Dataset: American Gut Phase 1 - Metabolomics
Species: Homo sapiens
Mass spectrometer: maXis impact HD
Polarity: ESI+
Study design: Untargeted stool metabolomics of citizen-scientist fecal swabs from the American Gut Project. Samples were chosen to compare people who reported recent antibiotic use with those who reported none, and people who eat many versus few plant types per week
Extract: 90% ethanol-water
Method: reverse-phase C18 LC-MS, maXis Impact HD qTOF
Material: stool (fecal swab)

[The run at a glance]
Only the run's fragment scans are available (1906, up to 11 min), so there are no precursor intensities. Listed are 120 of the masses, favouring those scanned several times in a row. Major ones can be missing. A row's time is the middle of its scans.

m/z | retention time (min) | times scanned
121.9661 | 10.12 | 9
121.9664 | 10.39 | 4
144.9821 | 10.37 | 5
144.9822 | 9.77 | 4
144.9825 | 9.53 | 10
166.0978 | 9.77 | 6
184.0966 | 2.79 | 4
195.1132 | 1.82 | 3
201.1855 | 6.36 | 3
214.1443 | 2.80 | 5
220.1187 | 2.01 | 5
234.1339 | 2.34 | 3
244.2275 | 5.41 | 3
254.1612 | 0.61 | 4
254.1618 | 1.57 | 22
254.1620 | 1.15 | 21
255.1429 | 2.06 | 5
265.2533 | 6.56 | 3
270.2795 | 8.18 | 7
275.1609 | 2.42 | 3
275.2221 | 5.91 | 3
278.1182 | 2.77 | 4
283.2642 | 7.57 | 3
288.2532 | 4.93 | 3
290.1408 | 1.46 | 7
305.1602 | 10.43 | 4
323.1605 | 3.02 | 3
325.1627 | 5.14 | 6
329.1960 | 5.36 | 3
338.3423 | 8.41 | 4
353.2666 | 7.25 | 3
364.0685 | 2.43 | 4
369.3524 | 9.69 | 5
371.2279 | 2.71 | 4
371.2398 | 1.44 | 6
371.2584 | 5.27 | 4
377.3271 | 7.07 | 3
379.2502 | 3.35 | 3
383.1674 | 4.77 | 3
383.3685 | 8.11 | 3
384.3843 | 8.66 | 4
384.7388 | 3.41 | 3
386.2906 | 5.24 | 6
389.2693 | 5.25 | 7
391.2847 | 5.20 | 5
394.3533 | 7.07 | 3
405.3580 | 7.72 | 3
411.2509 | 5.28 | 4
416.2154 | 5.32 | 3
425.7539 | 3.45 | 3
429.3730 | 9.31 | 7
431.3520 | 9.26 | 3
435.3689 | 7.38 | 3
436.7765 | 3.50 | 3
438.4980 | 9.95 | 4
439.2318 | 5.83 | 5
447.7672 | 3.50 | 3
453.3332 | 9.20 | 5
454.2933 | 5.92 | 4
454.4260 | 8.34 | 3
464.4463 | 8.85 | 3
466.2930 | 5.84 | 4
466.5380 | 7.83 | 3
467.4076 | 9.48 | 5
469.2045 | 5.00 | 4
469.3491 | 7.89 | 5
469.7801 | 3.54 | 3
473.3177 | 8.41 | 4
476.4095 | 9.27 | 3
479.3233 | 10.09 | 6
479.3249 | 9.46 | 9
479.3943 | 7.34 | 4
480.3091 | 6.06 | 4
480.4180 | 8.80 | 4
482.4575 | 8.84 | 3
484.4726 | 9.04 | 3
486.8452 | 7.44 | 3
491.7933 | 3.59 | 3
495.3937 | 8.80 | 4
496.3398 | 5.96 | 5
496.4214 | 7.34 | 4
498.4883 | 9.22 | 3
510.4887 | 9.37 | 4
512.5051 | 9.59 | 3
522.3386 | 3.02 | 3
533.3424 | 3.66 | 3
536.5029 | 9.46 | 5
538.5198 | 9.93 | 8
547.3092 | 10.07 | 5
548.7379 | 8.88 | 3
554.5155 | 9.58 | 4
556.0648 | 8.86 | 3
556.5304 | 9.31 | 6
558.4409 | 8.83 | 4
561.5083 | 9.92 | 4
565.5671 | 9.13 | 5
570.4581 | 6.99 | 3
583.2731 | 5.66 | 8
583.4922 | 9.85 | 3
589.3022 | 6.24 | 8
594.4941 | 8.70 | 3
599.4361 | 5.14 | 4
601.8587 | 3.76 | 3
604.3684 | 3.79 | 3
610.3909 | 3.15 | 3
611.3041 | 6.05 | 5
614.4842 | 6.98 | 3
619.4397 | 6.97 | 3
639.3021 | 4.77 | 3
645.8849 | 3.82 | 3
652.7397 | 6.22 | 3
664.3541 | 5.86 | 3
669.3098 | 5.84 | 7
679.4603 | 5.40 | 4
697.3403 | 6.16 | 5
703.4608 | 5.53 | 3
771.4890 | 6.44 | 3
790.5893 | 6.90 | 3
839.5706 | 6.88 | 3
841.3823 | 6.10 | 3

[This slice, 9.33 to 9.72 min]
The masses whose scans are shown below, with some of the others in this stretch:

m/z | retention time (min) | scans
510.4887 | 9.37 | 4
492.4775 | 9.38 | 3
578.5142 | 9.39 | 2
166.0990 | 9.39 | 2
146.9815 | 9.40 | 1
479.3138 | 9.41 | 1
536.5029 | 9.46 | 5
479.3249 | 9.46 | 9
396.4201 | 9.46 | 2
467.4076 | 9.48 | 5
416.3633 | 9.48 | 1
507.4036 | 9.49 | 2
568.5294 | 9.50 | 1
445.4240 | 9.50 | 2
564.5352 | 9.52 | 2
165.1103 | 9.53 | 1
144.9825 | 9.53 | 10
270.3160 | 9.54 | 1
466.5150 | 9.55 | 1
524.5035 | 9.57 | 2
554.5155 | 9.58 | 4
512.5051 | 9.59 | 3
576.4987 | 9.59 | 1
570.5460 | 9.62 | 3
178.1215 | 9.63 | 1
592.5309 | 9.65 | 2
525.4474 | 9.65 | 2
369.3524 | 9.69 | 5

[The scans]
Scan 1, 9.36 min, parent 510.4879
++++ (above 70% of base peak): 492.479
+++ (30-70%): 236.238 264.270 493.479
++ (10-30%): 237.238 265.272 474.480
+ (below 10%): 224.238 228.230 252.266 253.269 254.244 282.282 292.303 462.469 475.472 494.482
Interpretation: The ion is C32H64NO3+. This scan alone may not settle the call.

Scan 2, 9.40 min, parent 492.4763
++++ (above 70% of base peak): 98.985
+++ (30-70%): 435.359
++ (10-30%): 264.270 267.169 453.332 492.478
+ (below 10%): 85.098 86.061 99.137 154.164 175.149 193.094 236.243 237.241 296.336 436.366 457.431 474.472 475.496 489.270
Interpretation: The ion is C32H62NO2+. This scan alone may not settle the call. Much of the strong signal is not assigned to this ion.

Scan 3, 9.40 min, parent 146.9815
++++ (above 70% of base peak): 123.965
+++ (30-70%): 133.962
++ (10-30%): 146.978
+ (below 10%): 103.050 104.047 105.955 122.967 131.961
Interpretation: Likely inorganic or metal-containing ion.

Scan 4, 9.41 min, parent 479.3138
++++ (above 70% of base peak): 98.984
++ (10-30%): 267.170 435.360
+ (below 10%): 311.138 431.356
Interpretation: Best ion formula, uncertain: C24H48O7P+. This scan alone may not settle the call.
Peaks:
  98.984 H4O4P+

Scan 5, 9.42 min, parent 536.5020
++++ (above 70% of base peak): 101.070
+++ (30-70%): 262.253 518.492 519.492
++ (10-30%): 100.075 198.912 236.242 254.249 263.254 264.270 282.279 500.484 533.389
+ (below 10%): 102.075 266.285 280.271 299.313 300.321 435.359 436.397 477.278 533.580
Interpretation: The ion is C34H66NO3+. Much of the strong signal is not assigned to this ion.

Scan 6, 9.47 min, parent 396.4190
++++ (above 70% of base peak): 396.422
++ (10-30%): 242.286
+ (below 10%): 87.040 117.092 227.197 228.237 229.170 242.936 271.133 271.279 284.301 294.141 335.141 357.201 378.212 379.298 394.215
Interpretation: Best ion formula, uncertain: C26H54NO+. This scan alone may not settle the call.

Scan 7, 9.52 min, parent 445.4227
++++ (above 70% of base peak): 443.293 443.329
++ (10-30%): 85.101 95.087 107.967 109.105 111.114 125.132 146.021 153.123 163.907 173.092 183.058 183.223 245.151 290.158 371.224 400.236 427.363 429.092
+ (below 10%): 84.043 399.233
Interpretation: Small ions: 125.132 C9H17+, 85.101 C6H13+. Formula: undetermined. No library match.

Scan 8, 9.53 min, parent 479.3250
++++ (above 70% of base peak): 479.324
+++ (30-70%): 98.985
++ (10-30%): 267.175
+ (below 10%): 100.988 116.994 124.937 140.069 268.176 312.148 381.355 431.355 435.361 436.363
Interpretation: Best ion formula, uncertain: C28H44N2NaO3+. Another ion of the same compound would help confirm this.
Peaks:
  140.069 C5H11NNaO2+
  267.175 C19H23O+
  479.324 precursor

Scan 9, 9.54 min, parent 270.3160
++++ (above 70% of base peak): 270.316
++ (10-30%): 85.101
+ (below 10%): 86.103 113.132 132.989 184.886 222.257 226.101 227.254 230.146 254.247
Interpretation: The ion is C18H40N+.

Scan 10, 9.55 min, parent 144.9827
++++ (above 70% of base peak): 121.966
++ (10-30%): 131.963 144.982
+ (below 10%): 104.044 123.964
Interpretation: Likely inorganic or metal-containing ion.

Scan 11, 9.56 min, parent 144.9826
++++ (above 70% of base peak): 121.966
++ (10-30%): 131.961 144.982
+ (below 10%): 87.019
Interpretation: Likely inorganic or metal-containing ion.

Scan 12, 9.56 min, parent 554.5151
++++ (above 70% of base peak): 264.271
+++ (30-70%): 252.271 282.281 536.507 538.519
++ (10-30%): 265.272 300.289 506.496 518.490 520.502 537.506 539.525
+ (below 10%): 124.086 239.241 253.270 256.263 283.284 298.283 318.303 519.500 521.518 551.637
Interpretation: The ion is C34H68NO4+.

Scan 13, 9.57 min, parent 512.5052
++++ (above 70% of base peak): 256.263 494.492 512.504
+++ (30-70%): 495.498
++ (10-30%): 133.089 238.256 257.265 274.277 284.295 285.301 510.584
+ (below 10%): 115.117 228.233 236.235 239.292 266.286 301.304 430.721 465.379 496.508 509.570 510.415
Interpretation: A weak lead: Cer 32:0;O2, C32H65NO3, [M+H]+. This scan alone may not settle the call.
Peaks:
  256.263 C16H34NO+
  284.295 C18H38NO+
  494.492 C32H64NO2+ (loss of H2O)
  512.504 precursor

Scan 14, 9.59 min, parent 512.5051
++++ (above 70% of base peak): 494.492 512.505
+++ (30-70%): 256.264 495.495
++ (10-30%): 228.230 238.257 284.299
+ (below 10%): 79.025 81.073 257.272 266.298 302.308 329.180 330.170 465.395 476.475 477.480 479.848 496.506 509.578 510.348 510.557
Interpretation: C32H66NO3+; most likely C32H65NO3 as [M+H]+. No structure assigned. This scan alone may not settle the call.
Peaks:
  256.264 C16H34NO+
  494.492 C32H64NO2+ (loss of H2O)
  512.505 precursor

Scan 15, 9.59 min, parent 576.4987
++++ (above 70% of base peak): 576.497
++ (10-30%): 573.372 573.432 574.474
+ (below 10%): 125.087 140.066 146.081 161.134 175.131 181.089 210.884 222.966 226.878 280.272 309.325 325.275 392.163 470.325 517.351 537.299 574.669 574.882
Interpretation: The ion is C34H67NNaO4+. Another ion of the same compound would help confirm this.

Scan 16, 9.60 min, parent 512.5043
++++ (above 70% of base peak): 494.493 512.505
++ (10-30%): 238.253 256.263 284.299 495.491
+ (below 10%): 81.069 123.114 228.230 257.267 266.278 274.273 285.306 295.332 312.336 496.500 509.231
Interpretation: C32H66NO3+; most likely C32H65NO3 as [M+H]+. No structure assigned. This scan alone may not settle the call.
Peaks:
  238.253 C16H32N+
  256.263 C16H34NO+
  274.273 C16H36NO2+
  494.493 C32H64NO2+ (loss of H2O)
  512.505 precursor

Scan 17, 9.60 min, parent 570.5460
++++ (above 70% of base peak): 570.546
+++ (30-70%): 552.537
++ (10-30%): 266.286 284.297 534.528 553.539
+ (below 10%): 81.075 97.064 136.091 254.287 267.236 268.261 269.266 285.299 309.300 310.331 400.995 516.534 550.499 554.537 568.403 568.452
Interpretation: C35H72NO4+; most likely C35H71NO4 as [M+H]+. No structure assigned.

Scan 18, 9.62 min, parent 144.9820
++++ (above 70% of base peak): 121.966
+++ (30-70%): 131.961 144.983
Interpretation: Likely inorganic or metal-containing ion.

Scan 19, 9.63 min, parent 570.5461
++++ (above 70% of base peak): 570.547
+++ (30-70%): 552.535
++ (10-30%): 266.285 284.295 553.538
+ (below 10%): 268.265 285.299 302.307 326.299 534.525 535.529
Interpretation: A weak lead: Cer 35:0;O3, C35H71NO4, [M+H]+.
Peaks:
  266.285 C18H36N+
  284.295 C18H38NO+
  302.307 C18H40NO2+
  534.525 C35H68NO2+ (loss of 2 H2O)
  552.535 C35H70NO3+ (loss of H2O)
  570.547 precursor

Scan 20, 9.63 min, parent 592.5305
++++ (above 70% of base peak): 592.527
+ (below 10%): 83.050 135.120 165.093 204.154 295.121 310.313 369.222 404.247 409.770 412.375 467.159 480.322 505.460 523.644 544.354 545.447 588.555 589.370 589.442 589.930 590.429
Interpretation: Appears at about the same time as scan 19, and the two masses fit one molecule, C35H71NO4, as [M+H]+ there and [M+Na]+ here. Going by this scan only: Best ion formula, uncertain: C37H70NO4+. This scan alone may not settle the call.

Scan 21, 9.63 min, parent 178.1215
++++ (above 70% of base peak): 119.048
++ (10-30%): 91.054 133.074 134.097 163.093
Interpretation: Neutral losses: C3H9N to 119.048. Small ions: 134.097 C9H12N+, 91.054 C7H7+. Candidate ion formulas, none certain: C11H16NO+ 0.38. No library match.

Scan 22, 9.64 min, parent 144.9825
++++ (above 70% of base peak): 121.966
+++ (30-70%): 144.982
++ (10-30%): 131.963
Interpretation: Likely inorganic or metal-containing ion.

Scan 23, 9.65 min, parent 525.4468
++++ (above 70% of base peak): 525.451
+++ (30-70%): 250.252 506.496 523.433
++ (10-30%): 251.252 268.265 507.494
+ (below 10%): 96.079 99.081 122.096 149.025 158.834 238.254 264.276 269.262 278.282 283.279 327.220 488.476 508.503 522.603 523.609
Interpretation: Small ions: 122.096 C8H12N+, 99.081 C6H11O+. Formula: undetermined. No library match.

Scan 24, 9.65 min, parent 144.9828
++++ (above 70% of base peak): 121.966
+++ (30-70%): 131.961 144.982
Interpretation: Likely inorganic or metal-containing ion.

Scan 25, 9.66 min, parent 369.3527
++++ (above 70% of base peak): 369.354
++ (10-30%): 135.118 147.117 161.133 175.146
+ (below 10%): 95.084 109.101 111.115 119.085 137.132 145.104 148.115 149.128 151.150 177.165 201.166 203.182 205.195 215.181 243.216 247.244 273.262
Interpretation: Small ions: 161.133 C12H17+, 147.117 C11H15+, 137.132 C10H17+, 119.085 C9H11+, 109.101 C8H13+. Formula: undetermined. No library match.

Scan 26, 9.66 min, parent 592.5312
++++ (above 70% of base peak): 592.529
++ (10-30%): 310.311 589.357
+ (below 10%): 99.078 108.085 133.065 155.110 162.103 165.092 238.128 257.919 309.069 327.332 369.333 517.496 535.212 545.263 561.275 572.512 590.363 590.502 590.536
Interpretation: Comes out with scan 19, and the two masses fit one molecule, C35H71NO4, as [M+H]+ there and [M+Na]+ here. Without that clue: Best ion formula, uncertain: C37H70NO4+. This scan alone may not settle the call.

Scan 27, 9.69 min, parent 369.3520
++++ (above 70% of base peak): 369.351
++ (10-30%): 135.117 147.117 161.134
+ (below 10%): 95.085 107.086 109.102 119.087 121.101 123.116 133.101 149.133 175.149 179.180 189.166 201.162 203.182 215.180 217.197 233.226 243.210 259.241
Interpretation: Tentatively Cholesterol, CC(C)CCCC(C)C1CCC2C3CC=C4CC(O)CCC4(C)C3CCC12C (C27H46O, [M+H-H2O]+). Likely class: Steroids and steroid derivatives.
Ranked candidates for C27H46O [M+H-H2O]+:
  Cholesterol, CC(C)CCCC(C)C1CCC2C3CC=C4CC(O)CCC4(C)C3CCC12C (0.61)
  none of these (0.39)
Peaks:
  95.085 C7H11+
  107.086 C8H11+
  121.101 C9H13+
  123.116 C9H15+
  135.117 C10H15+
  147.117 C11H15+
  149.133 C11H17+
  175.149 C13H19+
  179.180 C13H23+
  215.180 C16H23+
  233.226 C17H29+
  243.210 C18H27+
  259.241 C19H31+
  369.351 precursor

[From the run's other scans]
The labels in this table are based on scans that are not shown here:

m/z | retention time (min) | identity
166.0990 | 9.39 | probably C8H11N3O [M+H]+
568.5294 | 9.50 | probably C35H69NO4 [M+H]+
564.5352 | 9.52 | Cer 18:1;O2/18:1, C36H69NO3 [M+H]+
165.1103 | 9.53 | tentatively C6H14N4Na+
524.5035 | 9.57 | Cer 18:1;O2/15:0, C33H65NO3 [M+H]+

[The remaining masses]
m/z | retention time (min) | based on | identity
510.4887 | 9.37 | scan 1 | probably C32H64NO3+
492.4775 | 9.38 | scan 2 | probably C32H62NO2+ (the spectrum may be mixed)
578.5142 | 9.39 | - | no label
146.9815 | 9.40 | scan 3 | probably an inorganic or metal-containing ion
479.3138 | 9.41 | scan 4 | tentatively C24H48O7P+
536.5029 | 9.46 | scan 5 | probably C34H66NO3+ (the spectrum may be mixed)
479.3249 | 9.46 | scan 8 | tentatively C28H44N2NaO3+
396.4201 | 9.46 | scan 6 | tentatively C26H54NO+
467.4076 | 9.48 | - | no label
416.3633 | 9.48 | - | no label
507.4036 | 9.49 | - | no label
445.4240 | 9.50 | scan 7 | no label
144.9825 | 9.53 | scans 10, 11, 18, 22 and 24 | probably an inorganic or metal-containing ion
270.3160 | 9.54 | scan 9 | probably C18H40N+
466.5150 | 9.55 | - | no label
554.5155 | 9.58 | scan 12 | probably C34H68NO4+
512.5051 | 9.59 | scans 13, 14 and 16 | tentatively Cer 32:0;O2, C32H65NO3 [M+H]+
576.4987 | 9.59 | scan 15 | probably C34H67NNaO4+
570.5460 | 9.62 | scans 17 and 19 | tentatively Cer 35:0;O3, C35H71NO4 [M+H]+
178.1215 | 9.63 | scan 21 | no label
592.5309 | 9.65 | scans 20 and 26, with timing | tentatively C37H70NO4+, though it may just be [M+Na]+ of the molecule that gives 570.5460 (tentatively Cer 35:0;O3)
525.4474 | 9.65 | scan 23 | no label
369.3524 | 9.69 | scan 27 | tentatively Cholesterol, C27H46O [M+H-H2O]+